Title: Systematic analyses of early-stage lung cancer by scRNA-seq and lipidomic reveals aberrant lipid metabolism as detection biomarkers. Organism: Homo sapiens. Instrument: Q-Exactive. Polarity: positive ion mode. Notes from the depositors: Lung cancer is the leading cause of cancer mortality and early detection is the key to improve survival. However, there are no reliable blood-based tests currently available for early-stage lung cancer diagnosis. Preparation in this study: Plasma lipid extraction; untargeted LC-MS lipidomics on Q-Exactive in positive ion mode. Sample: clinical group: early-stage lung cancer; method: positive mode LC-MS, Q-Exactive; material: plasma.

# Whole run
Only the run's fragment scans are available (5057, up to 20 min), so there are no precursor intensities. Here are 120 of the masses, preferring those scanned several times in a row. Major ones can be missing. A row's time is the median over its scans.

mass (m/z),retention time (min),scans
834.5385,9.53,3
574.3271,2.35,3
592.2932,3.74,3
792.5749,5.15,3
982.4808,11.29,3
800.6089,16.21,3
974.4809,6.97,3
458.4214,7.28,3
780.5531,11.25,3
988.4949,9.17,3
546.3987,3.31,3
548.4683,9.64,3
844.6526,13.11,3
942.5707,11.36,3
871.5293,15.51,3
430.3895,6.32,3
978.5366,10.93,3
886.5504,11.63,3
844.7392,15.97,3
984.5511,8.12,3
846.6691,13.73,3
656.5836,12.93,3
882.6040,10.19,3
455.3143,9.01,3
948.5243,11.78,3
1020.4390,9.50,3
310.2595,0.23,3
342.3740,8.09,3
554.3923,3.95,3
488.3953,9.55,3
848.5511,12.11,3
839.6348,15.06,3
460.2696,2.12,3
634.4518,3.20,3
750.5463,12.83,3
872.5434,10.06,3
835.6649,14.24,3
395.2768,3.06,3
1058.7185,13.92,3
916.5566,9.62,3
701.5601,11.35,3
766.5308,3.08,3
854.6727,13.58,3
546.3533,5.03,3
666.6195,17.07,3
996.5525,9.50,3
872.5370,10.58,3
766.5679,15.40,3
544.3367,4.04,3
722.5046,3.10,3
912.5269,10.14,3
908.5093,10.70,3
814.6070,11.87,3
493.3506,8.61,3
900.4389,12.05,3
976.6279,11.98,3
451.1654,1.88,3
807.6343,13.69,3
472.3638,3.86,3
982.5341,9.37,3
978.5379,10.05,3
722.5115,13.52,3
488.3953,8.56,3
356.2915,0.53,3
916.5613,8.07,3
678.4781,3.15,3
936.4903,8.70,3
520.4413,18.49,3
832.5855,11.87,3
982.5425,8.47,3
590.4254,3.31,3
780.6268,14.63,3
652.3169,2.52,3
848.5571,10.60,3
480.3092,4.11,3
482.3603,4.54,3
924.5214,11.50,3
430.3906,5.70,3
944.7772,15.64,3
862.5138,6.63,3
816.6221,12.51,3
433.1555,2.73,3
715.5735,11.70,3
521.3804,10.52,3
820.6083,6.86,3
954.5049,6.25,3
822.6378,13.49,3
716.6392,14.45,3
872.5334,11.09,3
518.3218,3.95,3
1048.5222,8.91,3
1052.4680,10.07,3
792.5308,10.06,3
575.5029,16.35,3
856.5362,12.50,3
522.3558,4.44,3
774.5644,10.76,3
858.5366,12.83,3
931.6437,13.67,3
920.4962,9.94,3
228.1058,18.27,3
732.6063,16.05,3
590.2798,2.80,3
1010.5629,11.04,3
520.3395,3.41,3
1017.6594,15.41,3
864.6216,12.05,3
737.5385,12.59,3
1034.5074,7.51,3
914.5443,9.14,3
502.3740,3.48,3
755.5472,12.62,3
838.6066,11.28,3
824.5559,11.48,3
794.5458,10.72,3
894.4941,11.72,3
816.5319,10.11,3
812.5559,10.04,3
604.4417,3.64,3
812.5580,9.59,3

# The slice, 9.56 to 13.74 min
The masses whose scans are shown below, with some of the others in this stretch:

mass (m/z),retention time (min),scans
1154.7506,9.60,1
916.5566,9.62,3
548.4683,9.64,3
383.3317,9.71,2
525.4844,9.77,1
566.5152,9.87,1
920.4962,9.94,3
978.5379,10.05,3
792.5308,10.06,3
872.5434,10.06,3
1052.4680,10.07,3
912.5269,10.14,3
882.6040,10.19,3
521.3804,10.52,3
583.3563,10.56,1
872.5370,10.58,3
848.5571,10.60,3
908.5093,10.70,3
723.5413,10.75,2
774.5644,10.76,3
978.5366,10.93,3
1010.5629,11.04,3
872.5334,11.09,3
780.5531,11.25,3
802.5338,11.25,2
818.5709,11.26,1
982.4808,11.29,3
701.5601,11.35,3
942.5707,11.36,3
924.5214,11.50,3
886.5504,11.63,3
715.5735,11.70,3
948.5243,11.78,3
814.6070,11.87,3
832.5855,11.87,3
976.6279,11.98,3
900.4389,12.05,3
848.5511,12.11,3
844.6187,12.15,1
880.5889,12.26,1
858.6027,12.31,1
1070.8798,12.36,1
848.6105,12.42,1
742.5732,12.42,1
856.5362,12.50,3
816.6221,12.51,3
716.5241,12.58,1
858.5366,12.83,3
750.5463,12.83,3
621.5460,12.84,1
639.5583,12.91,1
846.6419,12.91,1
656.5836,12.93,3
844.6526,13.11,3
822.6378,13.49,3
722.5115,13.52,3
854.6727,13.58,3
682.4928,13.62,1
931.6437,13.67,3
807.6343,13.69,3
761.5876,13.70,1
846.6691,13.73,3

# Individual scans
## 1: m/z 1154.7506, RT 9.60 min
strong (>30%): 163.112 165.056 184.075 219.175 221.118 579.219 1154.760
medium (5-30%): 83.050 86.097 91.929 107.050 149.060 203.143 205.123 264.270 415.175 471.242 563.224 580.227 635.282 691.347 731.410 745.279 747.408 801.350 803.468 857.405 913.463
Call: Low-mass fragments fit 86.097 C5H12N+, 83.050 C5H7O+.

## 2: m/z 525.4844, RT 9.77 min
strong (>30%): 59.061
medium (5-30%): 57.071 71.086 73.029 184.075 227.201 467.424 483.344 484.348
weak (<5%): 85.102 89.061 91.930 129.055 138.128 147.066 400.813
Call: Low-mass fragments fit 73.029 C3H5O2+, 71.086 C5H11+, 59.061 C2H7N2+, 57.071 C4H9+.

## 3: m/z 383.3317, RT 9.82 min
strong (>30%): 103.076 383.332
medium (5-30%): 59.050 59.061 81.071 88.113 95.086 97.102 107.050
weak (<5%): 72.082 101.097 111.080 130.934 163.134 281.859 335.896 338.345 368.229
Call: Ion formula C27H43O+; adduct and structure open. A better scan would help confirm this.

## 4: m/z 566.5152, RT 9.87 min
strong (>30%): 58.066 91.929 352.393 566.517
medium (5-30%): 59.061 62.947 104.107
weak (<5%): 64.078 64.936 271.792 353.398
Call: Low-mass fragments fit 104.107 C5H14NO+, 59.061 C2H7N2+, 58.066 C3H8N+.

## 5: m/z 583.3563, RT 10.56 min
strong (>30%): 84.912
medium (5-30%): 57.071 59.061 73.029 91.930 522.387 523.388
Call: Low-mass fragments fit 73.029 C3H5O2+, 59.061 C2H7N2+, 57.071 C4H9+.

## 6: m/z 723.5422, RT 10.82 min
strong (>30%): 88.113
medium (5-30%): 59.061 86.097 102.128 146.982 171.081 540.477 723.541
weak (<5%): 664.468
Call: Lipid SM 34:2;O2 (C39H77N2O6P, [M+Na]+); chains and positions are not fixed.
Fragment ions: 723.541 = C39H77N2NaO6P+ (precursor); 664.468 = C36H68NNaO6P+ (C3H9N lost); 540.477 = C34H63NNaO2+; 171.081 = C12H11O+; 146.982 = C2H5NaO4P+; 102.128 = C6H16N+; 88.113 = C5H14N+; 86.097 = C5H12N+; 59.061 = C2H7N2+

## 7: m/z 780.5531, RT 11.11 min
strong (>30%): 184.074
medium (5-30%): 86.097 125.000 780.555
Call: Fragments are those of a phosphatidylcholine. Mass fits PC 36:5, C44H78NO8P, as [M+H]+.
Fragment ions: 780.555 = C44H79NO8P+ (precursor); 125.000 = C2H6O4P+; 86.097 = C5H12N+

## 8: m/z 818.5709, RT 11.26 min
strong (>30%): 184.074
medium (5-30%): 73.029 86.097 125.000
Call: Ion formula C47H81NO8P+; adduct and structure open. Class: Glycerophospholipids.
Fragment ions: 125.000 = C2H6O4P+; 86.097 = C5H12N+; 73.029 = C3H5O2+

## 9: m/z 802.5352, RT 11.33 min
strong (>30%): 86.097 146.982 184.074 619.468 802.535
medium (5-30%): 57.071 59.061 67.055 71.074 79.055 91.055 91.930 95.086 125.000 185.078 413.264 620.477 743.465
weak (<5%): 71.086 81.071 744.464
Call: This mass peaks at the same time as that of scan 7, and together they fit one molecule, C44H78NO8P, as [M+H]+ there and [M+Na]+ here. So this ion is probably C44H78NNaO8P+.
Fragment ions: 802.535 = C44H78NNaO8P+ (precursor); 744.464 = C40H68NNaO8P+ (C4H10 lost); 743.465 = C41H69NaO8P+ (C3H9N lost); 146.982 = C2H5NaO4P+; 95.086 = C7H11+; 91.055 = C7H7+; 86.097 = C5H12N+; 81.071 = C6H9+; 79.055 = C6H7+; 71.086 = C5H11+; 67.055 = C5H7+; 57.071 = C4H9+

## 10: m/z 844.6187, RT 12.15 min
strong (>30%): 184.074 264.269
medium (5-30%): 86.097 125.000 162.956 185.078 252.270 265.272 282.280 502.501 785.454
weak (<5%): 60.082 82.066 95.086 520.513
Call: ether phosphatidylcholine; PC O-42:8; C50H86NO7P; [M+H]+.
Fragment ions: 520.513 = C34H66NO2+; 502.501 = C34H64NO+; 282.280 = C18H36NO+; 264.269 = C18H34N+; 252.270 = C17H34N+; 125.000 = C2H6O4P+; 95.086 = C7H11+; 86.097 = C5H12N+; 82.066 = C5H8N+; 60.082 = C3H10N+

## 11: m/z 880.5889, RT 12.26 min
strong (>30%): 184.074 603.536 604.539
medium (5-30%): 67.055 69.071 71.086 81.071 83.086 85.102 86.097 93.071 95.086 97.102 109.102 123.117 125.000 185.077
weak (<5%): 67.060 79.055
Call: Ion formula C45H87NO13P+; adduct and structure open. Class: Glycerophospholipids.
Fragment ions: 603.536 = C39H71O4+; 125.000 = C2H6O4P+; 123.117 = C9H15+; 109.102 = C8H13+; 97.102 = C7H13+; 95.086 = C7H11+; 93.071 = C7H9+; 85.102 = C6H13+; 83.086 = C6H11+; 81.071 = C6H9+; 79.055 = C6H7+; 71.086 = C5H11+; 69.071 = C5H9+; 67.055 = C5H7+

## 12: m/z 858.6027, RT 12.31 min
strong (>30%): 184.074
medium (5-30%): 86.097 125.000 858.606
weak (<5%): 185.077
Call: Level 3: PC 42:8 | C50H84NO8P | [M+H]+.
Fragment ions: 858.606 = C50H85NO8P+ (precursor); 125.000 = C2H6O4P+; 86.097 = C5H12N+

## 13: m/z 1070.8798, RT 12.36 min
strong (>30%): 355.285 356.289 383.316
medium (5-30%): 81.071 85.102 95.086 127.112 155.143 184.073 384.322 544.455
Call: Ion formula probably C62H120NO12+.
Fragment ions: 383.316 = C23H43O4+; 355.285 = C21H39O4+; 155.143 = C10H19O+; 127.112 = C8H15O+; 95.086 = C7H11+; 85.102 = C6H13+; 81.071 = C6H9+

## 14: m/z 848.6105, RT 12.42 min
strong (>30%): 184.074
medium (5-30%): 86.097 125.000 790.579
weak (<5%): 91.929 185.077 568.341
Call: Likely formula C49H86NO8P ([M+H]+, ion C49H87NO8P+). Class: Glycerophospholipids.
Fragment ions: 790.579 = C46H81NO7P+ (C3H6O lost); 568.341 = C30H51NO7P+; 125.000 = C2H6O4P+; 86.097 = C5H12N+

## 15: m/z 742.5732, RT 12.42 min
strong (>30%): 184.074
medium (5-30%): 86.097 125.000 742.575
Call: Lipid: PC O-34:3 (C42H80NO7P, [M+H]+).
Fragment ions: 742.575 = C42H81NO7P+ (precursor); 125.000 = C2H6O4P+; 86.097 = C5H12N+

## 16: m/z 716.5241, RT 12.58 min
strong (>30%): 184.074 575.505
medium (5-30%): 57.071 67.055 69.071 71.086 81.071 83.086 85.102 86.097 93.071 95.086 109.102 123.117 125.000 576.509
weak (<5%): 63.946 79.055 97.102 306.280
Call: Ion formula C39H75NO8P+; adduct and structure open. Class: Glycerophospholipids.
Fragment ions: 575.505 = C37H67O4+; 306.280 = C20H36NO+; 125.000 = C2H6O4P+; 123.117 = C9H15+; 109.102 = C8H13+; 97.102 = C7H13+; 95.086 = C7H11+; 93.071 = C7H9+; 86.097 = C5H12N+; 85.102 = C6H13+; 83.086 = C6H11+; 81.071 = C6H9+; 79.055 = C6H7+; 71.086 = C5H11+; 69.071 = C5H9+; 67.055 = C5H7+; 57.071 = C4H9+

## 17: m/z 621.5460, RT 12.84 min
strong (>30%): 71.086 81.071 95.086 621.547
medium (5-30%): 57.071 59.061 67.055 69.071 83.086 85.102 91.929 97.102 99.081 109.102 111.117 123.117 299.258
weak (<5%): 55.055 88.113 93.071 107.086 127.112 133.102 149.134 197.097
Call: Ion formula C39H73O5+; adduct and structure open.
Fragment ions: 621.547 = C39H73O5+ (precursor); 299.258 = C18H35O3+; 197.097 = C14H13O+; 149.134 = C11H17+; 133.102 = C10H13+; 127.112 = C8H15O+; 123.117 = C9H15+; 111.117 = C8H15+; 109.102 = C8H13+; 107.086 = C8H11+; 99.081 = C6H11O+; 97.102 = C7H13+; 95.086 = C7H11+; 93.071 = C7H9+; 85.102 = C6H13+; 83.086 = C6H11+; 81.071 = C6H9+; 71.086 = C5H11+; 69.071 = C5H9+; 67.055 = C5H7+; 57.071 = C4H9+; 55.055 = C4H7+

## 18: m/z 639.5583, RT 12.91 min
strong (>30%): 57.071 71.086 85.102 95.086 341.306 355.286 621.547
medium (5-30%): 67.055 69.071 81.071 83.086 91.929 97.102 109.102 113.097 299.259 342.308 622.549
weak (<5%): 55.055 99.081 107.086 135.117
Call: Ion formula C39H75O6+; adduct and structure open.
Fragment ions: 621.547 = C39H73O5+ (H2O lost); 355.286 = C21H39O4+; 341.306 = C21H41O3+; 299.259 = C18H35O3+; 135.117 = C10H15+; 113.097 = C7H13O+; 109.102 = C8H13+; 107.086 = C8H11+; 99.081 = C6H11O+; 97.102 = C7H13+; 95.086 = C7H11+; 85.102 = C6H13+; 83.086 = C6H11+; 81.071 = C6H9+; 71.086 = C5H11+; 69.071 = C5H9+; 67.055 = C5H7+; 57.071 = C4H9+; 55.055 = C4H7+

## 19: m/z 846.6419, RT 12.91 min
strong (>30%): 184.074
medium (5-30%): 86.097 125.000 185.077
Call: Lipid: PC O-42:7 (C50H88NO7P, [M+H]+). Only the total of carbons and double bonds is known.
Fragment ions: 125.000 = C2H6O4P+; 86.097 = C5H12N+

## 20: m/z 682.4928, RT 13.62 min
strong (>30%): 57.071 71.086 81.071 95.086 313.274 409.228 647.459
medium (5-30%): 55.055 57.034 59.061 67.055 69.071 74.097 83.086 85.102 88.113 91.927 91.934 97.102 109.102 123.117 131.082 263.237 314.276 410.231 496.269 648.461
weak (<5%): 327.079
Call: Neutral losses: H2O + NH3 to 647.459. Low-mass fragments fit 131.082 C5H11N2O2+, 123.117 C9H15+, 109.102 C8H13+, 97.102 C7H13+, 95.086 C7H11+, 88.113 C5H14N+, 85.102 C6H13+, 83.086 C6H11+, 81.071 C6H9+, 74.097 C4H12N+, 71.086 C5H11+, 69.071 C5H9+, 67.055 C5H7+, 59.061 C2H7N2+, 57.071 C4H9+, 57.034 C3H5O+, 55.055 C4H7+.

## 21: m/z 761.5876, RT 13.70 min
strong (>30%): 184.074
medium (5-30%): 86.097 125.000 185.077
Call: Likely the lipid PC 34:1 (C42H82NO8P, [M+H]+). The selected precursor is its M+1 isotope peak.

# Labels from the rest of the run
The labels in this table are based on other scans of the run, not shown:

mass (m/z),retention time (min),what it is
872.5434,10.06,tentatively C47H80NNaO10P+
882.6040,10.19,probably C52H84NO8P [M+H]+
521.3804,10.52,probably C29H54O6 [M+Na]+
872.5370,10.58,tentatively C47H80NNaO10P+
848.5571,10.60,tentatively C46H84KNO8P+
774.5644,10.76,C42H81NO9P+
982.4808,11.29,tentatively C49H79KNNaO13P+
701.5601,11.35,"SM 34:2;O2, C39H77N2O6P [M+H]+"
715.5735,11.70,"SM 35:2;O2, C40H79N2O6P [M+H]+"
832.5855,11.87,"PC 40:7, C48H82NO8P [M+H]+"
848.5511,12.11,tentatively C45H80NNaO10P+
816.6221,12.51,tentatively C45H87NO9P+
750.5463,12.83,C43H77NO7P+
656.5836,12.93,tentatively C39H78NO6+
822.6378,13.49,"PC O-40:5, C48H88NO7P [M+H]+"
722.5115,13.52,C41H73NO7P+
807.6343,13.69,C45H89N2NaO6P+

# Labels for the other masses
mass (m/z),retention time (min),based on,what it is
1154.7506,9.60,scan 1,unlabelled
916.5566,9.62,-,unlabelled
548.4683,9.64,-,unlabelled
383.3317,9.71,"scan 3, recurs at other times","probably C27H43O+ (perhaps background, or a peak's tail)"
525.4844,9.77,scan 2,unlabelled
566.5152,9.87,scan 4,unlabelled
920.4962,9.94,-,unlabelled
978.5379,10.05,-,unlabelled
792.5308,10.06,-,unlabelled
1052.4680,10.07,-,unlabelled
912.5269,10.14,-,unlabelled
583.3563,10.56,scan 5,unlabelled
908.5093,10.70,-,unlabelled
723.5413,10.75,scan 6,"SM 34:2;O2, C39H77N2O6P [M+Na]+"
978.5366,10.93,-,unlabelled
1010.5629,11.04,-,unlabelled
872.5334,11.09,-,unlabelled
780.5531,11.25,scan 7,"PC 36:5, C44H78NO8P [M+H]+"
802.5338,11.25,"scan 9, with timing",probably [M+Na]+ of the molecule that gives 780.5531 (PC 36:5)
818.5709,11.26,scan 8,C47H81NO8P+
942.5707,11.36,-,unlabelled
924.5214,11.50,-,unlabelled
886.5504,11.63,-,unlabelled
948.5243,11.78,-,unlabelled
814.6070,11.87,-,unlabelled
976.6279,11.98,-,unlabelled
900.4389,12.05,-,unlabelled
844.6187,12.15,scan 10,"PC O-42:8, C50H86NO7P [M+H]+"
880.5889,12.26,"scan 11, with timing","C45H87NO13P+, though it may just be [M+Na]+ of the molecule that gives 858.6027 (PC 42:8)"
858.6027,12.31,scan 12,"PC 42:8, C50H84NO8P [M+H]+"
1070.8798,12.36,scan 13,tentatively C62H120NO12+
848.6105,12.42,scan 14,probably C49H86NO8P [M+H]+
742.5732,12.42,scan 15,"PC O-34:3, C42H80NO7P [M+H]+"
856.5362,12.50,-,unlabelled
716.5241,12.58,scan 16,C39H75NO8P+
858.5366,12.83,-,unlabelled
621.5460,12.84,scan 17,C39H73O5+
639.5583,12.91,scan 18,C39H75O6+
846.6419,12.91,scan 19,"PC O-42:7, C50H88NO7P [M+H]+"
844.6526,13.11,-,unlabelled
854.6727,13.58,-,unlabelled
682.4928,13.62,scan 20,unlabelled
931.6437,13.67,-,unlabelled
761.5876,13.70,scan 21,perhaps an isotope peak of C42H83NO8P+
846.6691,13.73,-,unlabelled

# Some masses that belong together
- At 11.25 min, 2 masses probably come from one molecule, PC 36:5 (C44H78NO8P): 780.5531 [M+H]+ and 802.5338 [M+Na]+.